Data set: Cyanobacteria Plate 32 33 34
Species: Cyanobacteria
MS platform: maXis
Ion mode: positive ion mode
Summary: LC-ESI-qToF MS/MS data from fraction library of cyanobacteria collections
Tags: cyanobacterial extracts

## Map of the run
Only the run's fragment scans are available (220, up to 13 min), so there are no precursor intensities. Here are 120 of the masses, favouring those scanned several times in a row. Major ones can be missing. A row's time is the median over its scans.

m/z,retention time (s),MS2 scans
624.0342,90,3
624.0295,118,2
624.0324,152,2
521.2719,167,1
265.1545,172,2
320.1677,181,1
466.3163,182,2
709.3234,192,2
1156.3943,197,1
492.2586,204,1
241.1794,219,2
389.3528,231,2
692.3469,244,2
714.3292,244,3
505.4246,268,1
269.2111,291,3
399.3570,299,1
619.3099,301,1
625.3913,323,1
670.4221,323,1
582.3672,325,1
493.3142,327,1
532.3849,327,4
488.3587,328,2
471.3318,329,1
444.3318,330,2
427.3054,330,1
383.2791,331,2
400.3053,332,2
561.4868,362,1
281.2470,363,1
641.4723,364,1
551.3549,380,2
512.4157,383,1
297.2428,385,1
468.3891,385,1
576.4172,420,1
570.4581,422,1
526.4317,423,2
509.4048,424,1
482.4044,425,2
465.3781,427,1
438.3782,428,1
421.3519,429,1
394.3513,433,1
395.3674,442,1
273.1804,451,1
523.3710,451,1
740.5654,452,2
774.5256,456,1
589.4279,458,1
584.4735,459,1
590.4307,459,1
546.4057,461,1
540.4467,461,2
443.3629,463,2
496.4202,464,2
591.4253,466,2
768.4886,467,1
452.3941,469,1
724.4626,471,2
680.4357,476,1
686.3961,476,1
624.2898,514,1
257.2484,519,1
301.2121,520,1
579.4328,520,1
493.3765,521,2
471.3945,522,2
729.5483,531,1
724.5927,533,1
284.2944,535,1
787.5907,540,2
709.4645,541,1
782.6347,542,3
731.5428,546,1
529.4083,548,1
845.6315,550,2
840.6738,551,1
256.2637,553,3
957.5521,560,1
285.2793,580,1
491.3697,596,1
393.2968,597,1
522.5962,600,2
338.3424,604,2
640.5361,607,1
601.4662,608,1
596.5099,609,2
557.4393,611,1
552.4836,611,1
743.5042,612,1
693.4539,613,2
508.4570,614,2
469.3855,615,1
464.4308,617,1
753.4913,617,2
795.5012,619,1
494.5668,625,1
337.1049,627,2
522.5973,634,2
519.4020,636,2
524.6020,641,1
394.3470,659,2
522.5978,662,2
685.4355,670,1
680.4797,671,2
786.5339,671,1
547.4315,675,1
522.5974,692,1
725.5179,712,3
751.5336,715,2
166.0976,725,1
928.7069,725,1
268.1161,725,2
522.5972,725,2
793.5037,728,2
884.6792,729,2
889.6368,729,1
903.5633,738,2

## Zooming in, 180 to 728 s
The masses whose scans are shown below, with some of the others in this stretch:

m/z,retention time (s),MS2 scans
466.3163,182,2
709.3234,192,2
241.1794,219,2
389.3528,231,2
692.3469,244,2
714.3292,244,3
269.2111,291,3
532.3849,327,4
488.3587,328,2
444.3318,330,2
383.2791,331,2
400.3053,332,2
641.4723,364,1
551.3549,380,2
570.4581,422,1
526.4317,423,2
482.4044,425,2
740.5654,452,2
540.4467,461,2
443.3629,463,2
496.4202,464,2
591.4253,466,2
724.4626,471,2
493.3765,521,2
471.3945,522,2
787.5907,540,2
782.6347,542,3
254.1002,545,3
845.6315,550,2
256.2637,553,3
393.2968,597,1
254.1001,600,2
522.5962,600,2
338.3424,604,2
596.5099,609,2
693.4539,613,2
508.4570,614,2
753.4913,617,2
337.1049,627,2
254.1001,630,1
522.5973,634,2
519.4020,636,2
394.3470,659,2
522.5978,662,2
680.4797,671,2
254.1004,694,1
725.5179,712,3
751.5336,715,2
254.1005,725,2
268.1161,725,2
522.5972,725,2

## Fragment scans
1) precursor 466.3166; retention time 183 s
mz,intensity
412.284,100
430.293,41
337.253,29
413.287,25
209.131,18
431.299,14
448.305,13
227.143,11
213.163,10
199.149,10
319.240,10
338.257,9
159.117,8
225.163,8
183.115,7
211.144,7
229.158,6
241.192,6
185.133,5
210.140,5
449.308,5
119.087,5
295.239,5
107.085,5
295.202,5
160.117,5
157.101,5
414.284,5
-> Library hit: glycocholic acid; C26H43NO6; [M+H]+; CC(CCC(=O)NCC(=O)O)C1CCC2C3C(O)CC4CC(O)CCC4(C)C3CC(O)C12C.
Peak formulas, by exact mass:
157.101 C12H13+
159.117 C12H15+
185.133 C14H17+
199.149 C15H19+
209.131 C16H17+
213.163 C16H21+
225.163 C17H21+
227.143 C16H19O+
229.158 C16H21O+
319.240 C24H31+
337.253 C24H33O+
412.284 C26H38NO3+ (3 H2O lost)
430.293 C26H40NO4+ (2 H2O lost)
448.305 C26H42NO5+ (H2O lost)

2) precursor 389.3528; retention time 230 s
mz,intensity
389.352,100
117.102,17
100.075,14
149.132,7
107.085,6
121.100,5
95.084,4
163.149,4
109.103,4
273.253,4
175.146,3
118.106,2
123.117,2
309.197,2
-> Ion formula C25H45N2O+; adduct and structure open. Estimated probability 0.95.
Peak formulas, by exact mass:
100.075 C5H10NO+
107.085 C8H11+
117.102 C5H13N2O+
123.117 C9H15+
149.132 C11H17+
163.149 C12H19+
389.352 precursor

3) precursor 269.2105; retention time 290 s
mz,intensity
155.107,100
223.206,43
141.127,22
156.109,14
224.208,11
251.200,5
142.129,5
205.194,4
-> Ion formula C16H29O3+; adduct and structure open. Estimated probability 0.95.
Peak formulas, by exact mass:
141.127 C9H17O+
155.107 C9H15O2+
205.194 C15H25+ (CH2O2 + H2O lost)
223.206 C15H27O+ (CH2O2 lost)
251.200 C16H27O2+ (H2O lost)

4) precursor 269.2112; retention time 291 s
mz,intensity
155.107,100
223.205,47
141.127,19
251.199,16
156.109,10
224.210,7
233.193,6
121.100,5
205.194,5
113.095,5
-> Ion formula C16H29O3+; adduct and structure open. Estimated probability 0.95.
Peak formulas, by exact mass:
113.095 C7H13O+
141.127 C9H17O+
155.107 C9H15O2+
205.194 C15H25+ (CH2O2 + H2O lost)
223.205 C15H27O+ (CH2O2 lost)
251.199 C16H27O2+ (H2O lost)

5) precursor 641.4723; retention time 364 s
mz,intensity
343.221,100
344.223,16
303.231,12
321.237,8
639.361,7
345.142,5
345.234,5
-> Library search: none. Tentative formulas, best first: C35H65N2O8+, score 0.09.

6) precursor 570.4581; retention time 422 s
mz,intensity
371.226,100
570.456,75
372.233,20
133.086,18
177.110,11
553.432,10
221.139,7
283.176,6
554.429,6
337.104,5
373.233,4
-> Ion formula probably C29H64NO9+. Estimated probability 0.65.
Peak formulas, by exact mass:
133.086 C6H13O3+
221.139 C10H21O5+
283.176 C12H27O7+
371.226 C16H35O9+
553.432 C29H61O9+ (NH3 lost)
554.429 C28H60NO9+ (CH4 lost)
570.456 precursor
Candidates for C29H60O9 [M+NH4]+, with the chance of each:
CCCCCCCCCCCC(C)OCCOCCOCCOCCOCCOCCOCCOCCO: 0.26
CCCCCCCCCCC(CC)OCCOCCOCCOCCOCCOCCOCCOCCO (in silico): 0.03
something else: 0.71

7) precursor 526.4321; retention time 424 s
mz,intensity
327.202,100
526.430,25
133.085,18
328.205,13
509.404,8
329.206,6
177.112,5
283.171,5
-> Likely formula C27H56O8 ([M+NH4]+, ion C27H60NO8+). Estimated probability 0.78.
Peak formulas, by exact mass:
327.202 C14H31O8+
509.404 C27H57O8+ (NH3 lost)
526.430 precursor
Candidates for C27H56O8 [M+NH4]+, with the chance of each:
CCCCCCCCCCCC(C)OCCOCCOCCOCCOCCOCCOCCO (in silico): 0.07
CCCCC(CCCC)(CCCC)OCCOCCOCCOCCOCCOCCOCCO: 0.03
CCCCCCC(CCCCCC)OCCOCCOCCOCCOCCOCCOCCO (in silico): 0.03
CCCCCCCCCCC(CC)OCCOCCOCCOCCOCCOCCOCCO (in silico): 0.03
something else: 0.84

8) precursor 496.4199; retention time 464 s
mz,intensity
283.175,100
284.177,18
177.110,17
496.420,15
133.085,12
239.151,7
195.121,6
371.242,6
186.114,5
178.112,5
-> Likely formula C26H54O7 ([M+NH4]+, ion C26H58NO7+). Estimated probability 0.96.
Peak formulas, by exact mass:
186.114 C9H16NO3+
283.175 C12H27O7+
496.420 precursor
Candidates for C26H54O7 [M+NH4]+, with the chance of each:
3,6,9,12,15,18-Hexaoxadotriacontan-1-ol, CCCCCCCCCCCCCCOCCOCCOCCOCCOCCOCCO: 0.28
CCCCCCCCCCCCC(C)OCCOCCOCCOCCOCCOCCO (in silico): 0.05
something else: 0.67

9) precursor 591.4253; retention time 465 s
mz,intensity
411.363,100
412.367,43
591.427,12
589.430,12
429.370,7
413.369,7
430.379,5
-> Likely formula C35H58O7 ([M+H]+, ion C35H59O7+). Estimated probability 0.95.
Peak formulas, by exact mass:
411.363 C29H47O+
429.370 C29H49O2+
591.427 precursor
Candidates for C35H58O7 [M+H]+, with the chance of each:
CCC(CCC(C)C1CCC2C3C(=O)C=C4CC(OC5OC(CO)C(O)C(O)C5O)CCC4(C)C3CCC12C)C(C)C: 0.47
something else: 0.53

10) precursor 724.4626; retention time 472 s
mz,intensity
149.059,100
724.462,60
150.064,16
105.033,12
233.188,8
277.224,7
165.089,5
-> Likely formula C39H62O11 ([M+NH4]+, ion C39H66NO11+). Estimated probability 0.97. Likely class: Benzene and substituted derivatives.
Peak formulas, by exact mass:
105.033 C7H5O+
149.059 C9H9O2+
724.462 precursor
Candidates for C39H62O11 [M+NH4]+, with the chance of each:
CCCCCCCCc1ccc(OCCOCCOCCOCCOCCOCCOCCOCCOCCOC(=O)c2ccccc2)cc1: 0.43
CC(C)(C)CC(C)(C)c1ccc(OCCOCCOCCOCCOCCOCCOCCOCCOCCOC(=O)c2ccccc2)cc1 (in silico): 0.08
something else: 0.49

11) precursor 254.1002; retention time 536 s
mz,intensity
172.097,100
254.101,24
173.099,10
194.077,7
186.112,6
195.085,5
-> Likely formula C10H17NO5 ([M+Na]+, ion C10H17NNaO5+). Estimated probability 0.91. Likely class: Carboxylic acids and derivatives.
Peak formulas, by exact mass:
172.097 C8H14NO3+ (C2H3NaO2 lost)
186.112 C9H16NO3+ (CHNaO2 lost)
254.101 precursor
Candidates for C10H17NO5 [M+Na]+, with the chance of each:
2-[acetyl(2-acetyloxyethyl)amino]ethyl acetate, CC(=O)OCCN(CCOC(C)=O)C(C)=O: 0.42
(2-acetamido-3-acetyloxybutyl) acetate, CC(=O)NC(COC(C)=O)C(C)OC(C)=O: 0.04
CC(=O)OCC(COC(C)=O)N(C)C(C)=O (in silico): 0.03
something else: 0.51

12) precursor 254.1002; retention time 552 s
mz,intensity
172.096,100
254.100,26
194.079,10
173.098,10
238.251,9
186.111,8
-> Likely formula C10H17NO5 ([M+Na]+, ion C10H17NNaO5+). Estimated probability 0.91. Likely class: Carboxylic acids and derivatives.
Peak formulas, by exact mass:
172.096 C8H14NO3+ (C2H3NaO2 lost)
186.111 C9H16NO3+ (CHNaO2 lost)
194.079 C8H13NNaO3+ (C2H4O2 lost)
254.100 precursor
Candidates for C10H17NO5 [M+Na]+, with the chance of each:
2-[acetyl(2-acetyloxyethyl)amino]ethyl acetate, CC(=O)OCCN(CCOC(C)=O)C(C)=O: 0.42
(2-acetamido-3-acetyloxybutyl) acetate, CC(=O)NC(COC(C)=O)C(C)OC(C)=O: 0.04
CC(=O)OCC(COC(C)=O)N(C)C(C)=O (in silico): 0.03
something else: 0.51

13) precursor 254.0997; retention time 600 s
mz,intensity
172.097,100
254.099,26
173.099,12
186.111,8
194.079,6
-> Likely formula C10H17NO5 ([M+Na]+, ion C10H17NNaO5+). Estimated probability 0.91.
Peak formulas, by exact mass:
172.097 C8H14NO3+ (C2H3NaO2 lost)
194.079 C8H13NNaO3+ (C2H4O2 lost)
254.099 precursor
Candidates for C10H17NO5 [M+Na]+, with the chance of each:
2-[acetyl(2-acetyloxyethyl)amino]ethyl acetate, CC(=O)OCCN(CCOC(C)=O)C(C)=O: 0.42
(2-acetamido-3-acetyloxybutyl) acetate, CC(=O)NC(COC(C)=O)C(C)OC(C)=O: 0.04
CC(=O)OCC(COC(C)=O)N(C)C(C)=O (in silico): 0.03
something else: 0.51

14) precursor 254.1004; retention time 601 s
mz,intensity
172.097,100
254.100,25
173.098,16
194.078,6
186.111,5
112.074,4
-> Likely formula C10H17NO5 ([M+Na]+, ion C10H17NNaO5+). Estimated probability 0.91.
Peak formulas, by exact mass:
172.097 C8H14NO3+ (C2H3NaO2 lost)
194.078 C8H13NNaO3+ (C2H4O2 lost)
254.100 precursor
Candidates for C10H17NO5 [M+Na]+, with the chance of each:
2-[acetyl(2-acetyloxyethyl)amino]ethyl acetate, CC(=O)OCCN(CCOC(C)=O)C(C)=O: 0.42
(2-acetamido-3-acetyloxybutyl) acetate, CC(=O)NC(COC(C)=O)C(C)OC(C)=O: 0.04
CC(=O)OCC(COC(C)=O)N(C)C(C)=O (in silico): 0.03
something else: 0.51

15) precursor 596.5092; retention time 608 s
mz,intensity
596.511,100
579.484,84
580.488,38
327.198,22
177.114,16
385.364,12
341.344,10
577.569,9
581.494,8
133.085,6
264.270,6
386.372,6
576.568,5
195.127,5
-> Likely formula C32H66O8 ([M+NH4]+, ion C32H70NO8+). Estimated probability 0.97.
Peak formulas, by exact mass:
264.270 C18H34N+
579.484 C32H67O8+ (NH3 lost)
596.511 precursor
Candidates for C32H66O8 [M+NH4]+, with the chance of each:
CCCCCCCCCCCCCCCCCCOCCOCCOCCOCCOCCOCCOCCO: 0.46
something else: 0.54

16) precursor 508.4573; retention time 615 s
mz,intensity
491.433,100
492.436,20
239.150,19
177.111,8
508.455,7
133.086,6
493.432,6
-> Likely formula C28H58O6 ([M+NH4]+, ion C28H62NO6+). Estimated probability 0.99. Likely class: Organooxygen compounds.
Peak formulas, by exact mass:
239.150 C10H23O6+
491.433 C28H59O6+ (NH3 lost)
508.455 precursor
Candidates for C28H58O6 [M+NH4]+, with the chance of each:
2-[2-[2-[2-(2-octadecoxyethoxy)ethoxy]ethoxy]ethoxy]ethanol, CCCCCCCCCCCCCCCCCCOCCOCCOCCOCCOCCO: 0.44
something else: 0.56

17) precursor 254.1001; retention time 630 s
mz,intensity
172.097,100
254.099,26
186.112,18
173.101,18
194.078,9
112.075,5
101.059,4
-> Likely formula C10H17NO5 ([M+Na]+, ion C10H17NNaO5+). Estimated probability 0.91.
Peak formulas, by exact mass:
101.059 C5H9O2+
112.075 C6H10NO+
172.097 C8H14NO3+ (C2H3NaO2 lost)
186.112 C9H16NO3+ (CHNaO2 lost)
194.078 C8H13NNaO3+ (C2H4O2 lost)
254.099 precursor
Candidates for C10H17NO5 [M+Na]+, with the chance of each:
2-[acetyl(2-acetyloxyethyl)amino]ethyl acetate, CC(=O)OCCN(CCOC(C)=O)C(C)=O: 0.42
(2-acetamido-3-acetyloxybutyl) acetate, CC(=O)NC(COC(C)=O)C(C)OC(C)=O: 0.04
CC(=O)OCC(COC(C)=O)N(C)C(C)=O (in silico): 0.03
something else: 0.51

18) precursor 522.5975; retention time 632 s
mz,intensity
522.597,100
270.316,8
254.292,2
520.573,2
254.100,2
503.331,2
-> Ion formula C36H76N+; adduct and structure open. Estimated probability 0.99. Likely class: Organonitrogen compounds.
Peak formulas, by exact mass:
270.316 C18H40N+
522.597 precursor

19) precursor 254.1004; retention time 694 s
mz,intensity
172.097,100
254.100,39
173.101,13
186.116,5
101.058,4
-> Likely formula C10H17NO5 ([M+Na]+, ion C10H17NNaO5+). Estimated probability 0.91.
Peak formulas, by exact mass:
172.097 C8H14NO3+ (C2H3NaO2 lost)
254.100 precursor
Candidates for C10H17NO5 [M+Na]+, with the chance of each:
2-[acetyl(2-acetyloxyethyl)amino]ethyl acetate, CC(=O)OCCN(CCOC(C)=O)C(C)=O: 0.42
(2-acetamido-3-acetyloxybutyl) acetate, CC(=O)NC(COC(C)=O)C(C)OC(C)=O: 0.04
CC(=O)OCC(COC(C)=O)N(C)C(C)=O (in silico): 0.03
something else: 0.51

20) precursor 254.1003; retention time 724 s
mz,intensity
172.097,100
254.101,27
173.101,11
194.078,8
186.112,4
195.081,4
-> Likely formula C10H17NO5 ([M+Na]+, ion C10H17NNaO5+). Estimated probability 0.91.
Peak formulas, by exact mass:
172.097 C8H14NO3+ (C2H3NaO2 lost)
186.112 C9H16NO3+ (CHNaO2 lost)
194.078 C8H13NNaO3+ (C2H4O2 lost)
254.101 precursor
Candidates for C10H17NO5 [M+Na]+, with the chance of each:
2-[acetyl(2-acetyloxyethyl)amino]ethyl acetate, CC(=O)OCCN(CCOC(C)=O)C(C)=O: 0.42
(2-acetamido-3-acetyloxybutyl) acetate, CC(=O)NC(COC(C)=O)C(C)OC(C)=O: 0.04
CC(=O)OCC(COC(C)=O)N(C)C(C)=O (in silico): 0.03
something else: 0.51

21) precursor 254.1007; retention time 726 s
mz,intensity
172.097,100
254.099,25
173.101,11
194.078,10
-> Likely formula C10H17NO5 ([M+Na]+, ion C10H17NNaO5+). Estimated probability 0.91.
Peak formulas, by exact mass:
172.097 C8H14NO3+ (C2H3NaO2 lost)
194.078 C8H13NNaO3+ (C2H4O2 lost)
254.099 precursor
Candidates for C10H17NO5 [M+Na]+, with the chance of each:
2-[acetyl(2-acetyloxyethyl)amino]ethyl acetate, CC(=O)OCCN(CCOC(C)=O)C(C)=O: 0.42
(2-acetamido-3-acetyloxybutyl) acetate, CC(=O)NC(COC(C)=O)C(C)OC(C)=O: 0.04
CC(=O)OCC(COC(C)=O)N(C)C(C)=O (in silico): 0.03
something else: 0.51

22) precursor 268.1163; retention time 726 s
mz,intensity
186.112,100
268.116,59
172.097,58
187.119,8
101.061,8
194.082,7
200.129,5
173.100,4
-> Likely formula C11H19NO5 ([M+Na]+, ion C11H19NNaO5+). Estimated probability 0.96.
Peak formulas, by exact mass:
172.097 C8H14NO3+ (C3H5NaO2 lost)
186.112 C9H16NO3+ (C2H3NaO2 lost)
194.082 C10H12NO3+
200.129 C10H18NO3+ (CHNaO2 lost)
268.116 precursor
Candidates for C11H19NO5 [M+Na]+, with the chance of each:
CCC(=O)OCCN(CCOC(C)=O)C(C)=O (in silico): 0.11
2-[formyl(2-propanoyloxyethyl)amino]ethyl propanoate, CCC(=O)OCCN(C=O)CCOC(=O)CC: 0.09
something else: 0.80

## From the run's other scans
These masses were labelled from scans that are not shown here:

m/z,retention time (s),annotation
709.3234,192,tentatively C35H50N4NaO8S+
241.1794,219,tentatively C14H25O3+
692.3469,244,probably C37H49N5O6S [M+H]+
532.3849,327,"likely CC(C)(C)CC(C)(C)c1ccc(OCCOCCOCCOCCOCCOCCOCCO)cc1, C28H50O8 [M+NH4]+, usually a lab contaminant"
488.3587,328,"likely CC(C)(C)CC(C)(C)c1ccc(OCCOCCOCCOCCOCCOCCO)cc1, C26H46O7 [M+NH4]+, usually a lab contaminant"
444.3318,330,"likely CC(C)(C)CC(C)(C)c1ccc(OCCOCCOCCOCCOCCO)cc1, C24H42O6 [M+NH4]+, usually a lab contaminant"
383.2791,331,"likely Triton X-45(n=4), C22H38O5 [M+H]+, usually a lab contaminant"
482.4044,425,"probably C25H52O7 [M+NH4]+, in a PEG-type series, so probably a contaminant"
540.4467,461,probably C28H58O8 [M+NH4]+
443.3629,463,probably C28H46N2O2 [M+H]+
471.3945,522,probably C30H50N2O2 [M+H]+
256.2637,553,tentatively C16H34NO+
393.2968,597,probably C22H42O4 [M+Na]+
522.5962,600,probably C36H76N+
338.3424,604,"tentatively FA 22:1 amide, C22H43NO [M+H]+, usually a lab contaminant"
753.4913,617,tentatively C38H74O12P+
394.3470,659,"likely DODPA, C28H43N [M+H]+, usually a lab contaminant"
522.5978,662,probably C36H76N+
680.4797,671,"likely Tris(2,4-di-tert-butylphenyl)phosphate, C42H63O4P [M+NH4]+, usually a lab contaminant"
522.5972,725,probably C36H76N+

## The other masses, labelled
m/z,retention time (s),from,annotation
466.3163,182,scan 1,"putatively glycocholic acid, C26H43NO6 [M+H]+"
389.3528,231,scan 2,C25H45N2O+
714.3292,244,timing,probably [M+Na]+ of the molecule that gives 692.3469 (C37H49N5O6S)
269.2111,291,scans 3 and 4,C16H29O3+
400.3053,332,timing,"probably [M+NH4]+ of the molecule that gives 383.2791 (likely Triton X-45(n=4)), usually a lab contaminant"
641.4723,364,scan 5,no label
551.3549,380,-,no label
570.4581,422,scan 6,"tentatively C29H64NO9+, in a PEG-type series, so probably a contaminant"
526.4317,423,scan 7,"probably C27H56O8 [M+NH4]+, in a PEG-type series, so probably a contaminant"
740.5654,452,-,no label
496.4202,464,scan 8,probably C26H54O7 [M+NH4]+
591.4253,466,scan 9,probably C35H58O7 [M+H]+
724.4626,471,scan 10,probably C39H62O11 [M+NH4]+
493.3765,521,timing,probably [M+Na]+ of the molecule that gives 471.3945 (C30H50N2O2)
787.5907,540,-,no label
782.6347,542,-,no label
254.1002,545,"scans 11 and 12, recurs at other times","probably C10H17NO5 [M+Na]+ (perhaps background, or a peak's tail)"
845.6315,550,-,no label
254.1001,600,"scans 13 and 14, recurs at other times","probably C10H17NO5 [M+Na]+ (perhaps background, or a peak's tail)"
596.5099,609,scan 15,"probably C32H66O8 [M+NH4]+, in a PEG-type series, so probably a contaminant"
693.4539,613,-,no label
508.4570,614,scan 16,"probably C28H58O6 [M+NH4]+, in a PEG-type series, so probably a contaminant"
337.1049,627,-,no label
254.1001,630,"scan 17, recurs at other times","probably C10H17NO5 [M+Na]+ (perhaps background, or a peak's tail)"
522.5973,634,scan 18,C36H76N+
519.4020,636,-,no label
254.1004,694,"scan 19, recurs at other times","probably C10H17NO5 [M+Na]+ (perhaps background, or a peak's tail)"
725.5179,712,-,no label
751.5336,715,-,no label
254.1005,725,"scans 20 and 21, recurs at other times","probably C10H17NO5 [M+Na]+ (perhaps background, or a peak's tail)"
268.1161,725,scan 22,probably C11H19NO5 [M+Na]+

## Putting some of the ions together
- At 244 s, 2 masses probably come from one molecule, C37H49N5O6S: 692.3469 [M+H]+ and 714.3292 [M+Na]+.
- At 331 s, 2 masses probably come from one molecule, likely Triton X-45(n=4) (C22H38O5), usually a lab contaminant: 383.2791 [M+H]+ and 400.3053 [M+NH4]+.
- At 522 s, 2 masses probably come from one molecule, C30H50N2O2: 471.3945 [M+H]+ and 493.3765 [M+Na]+.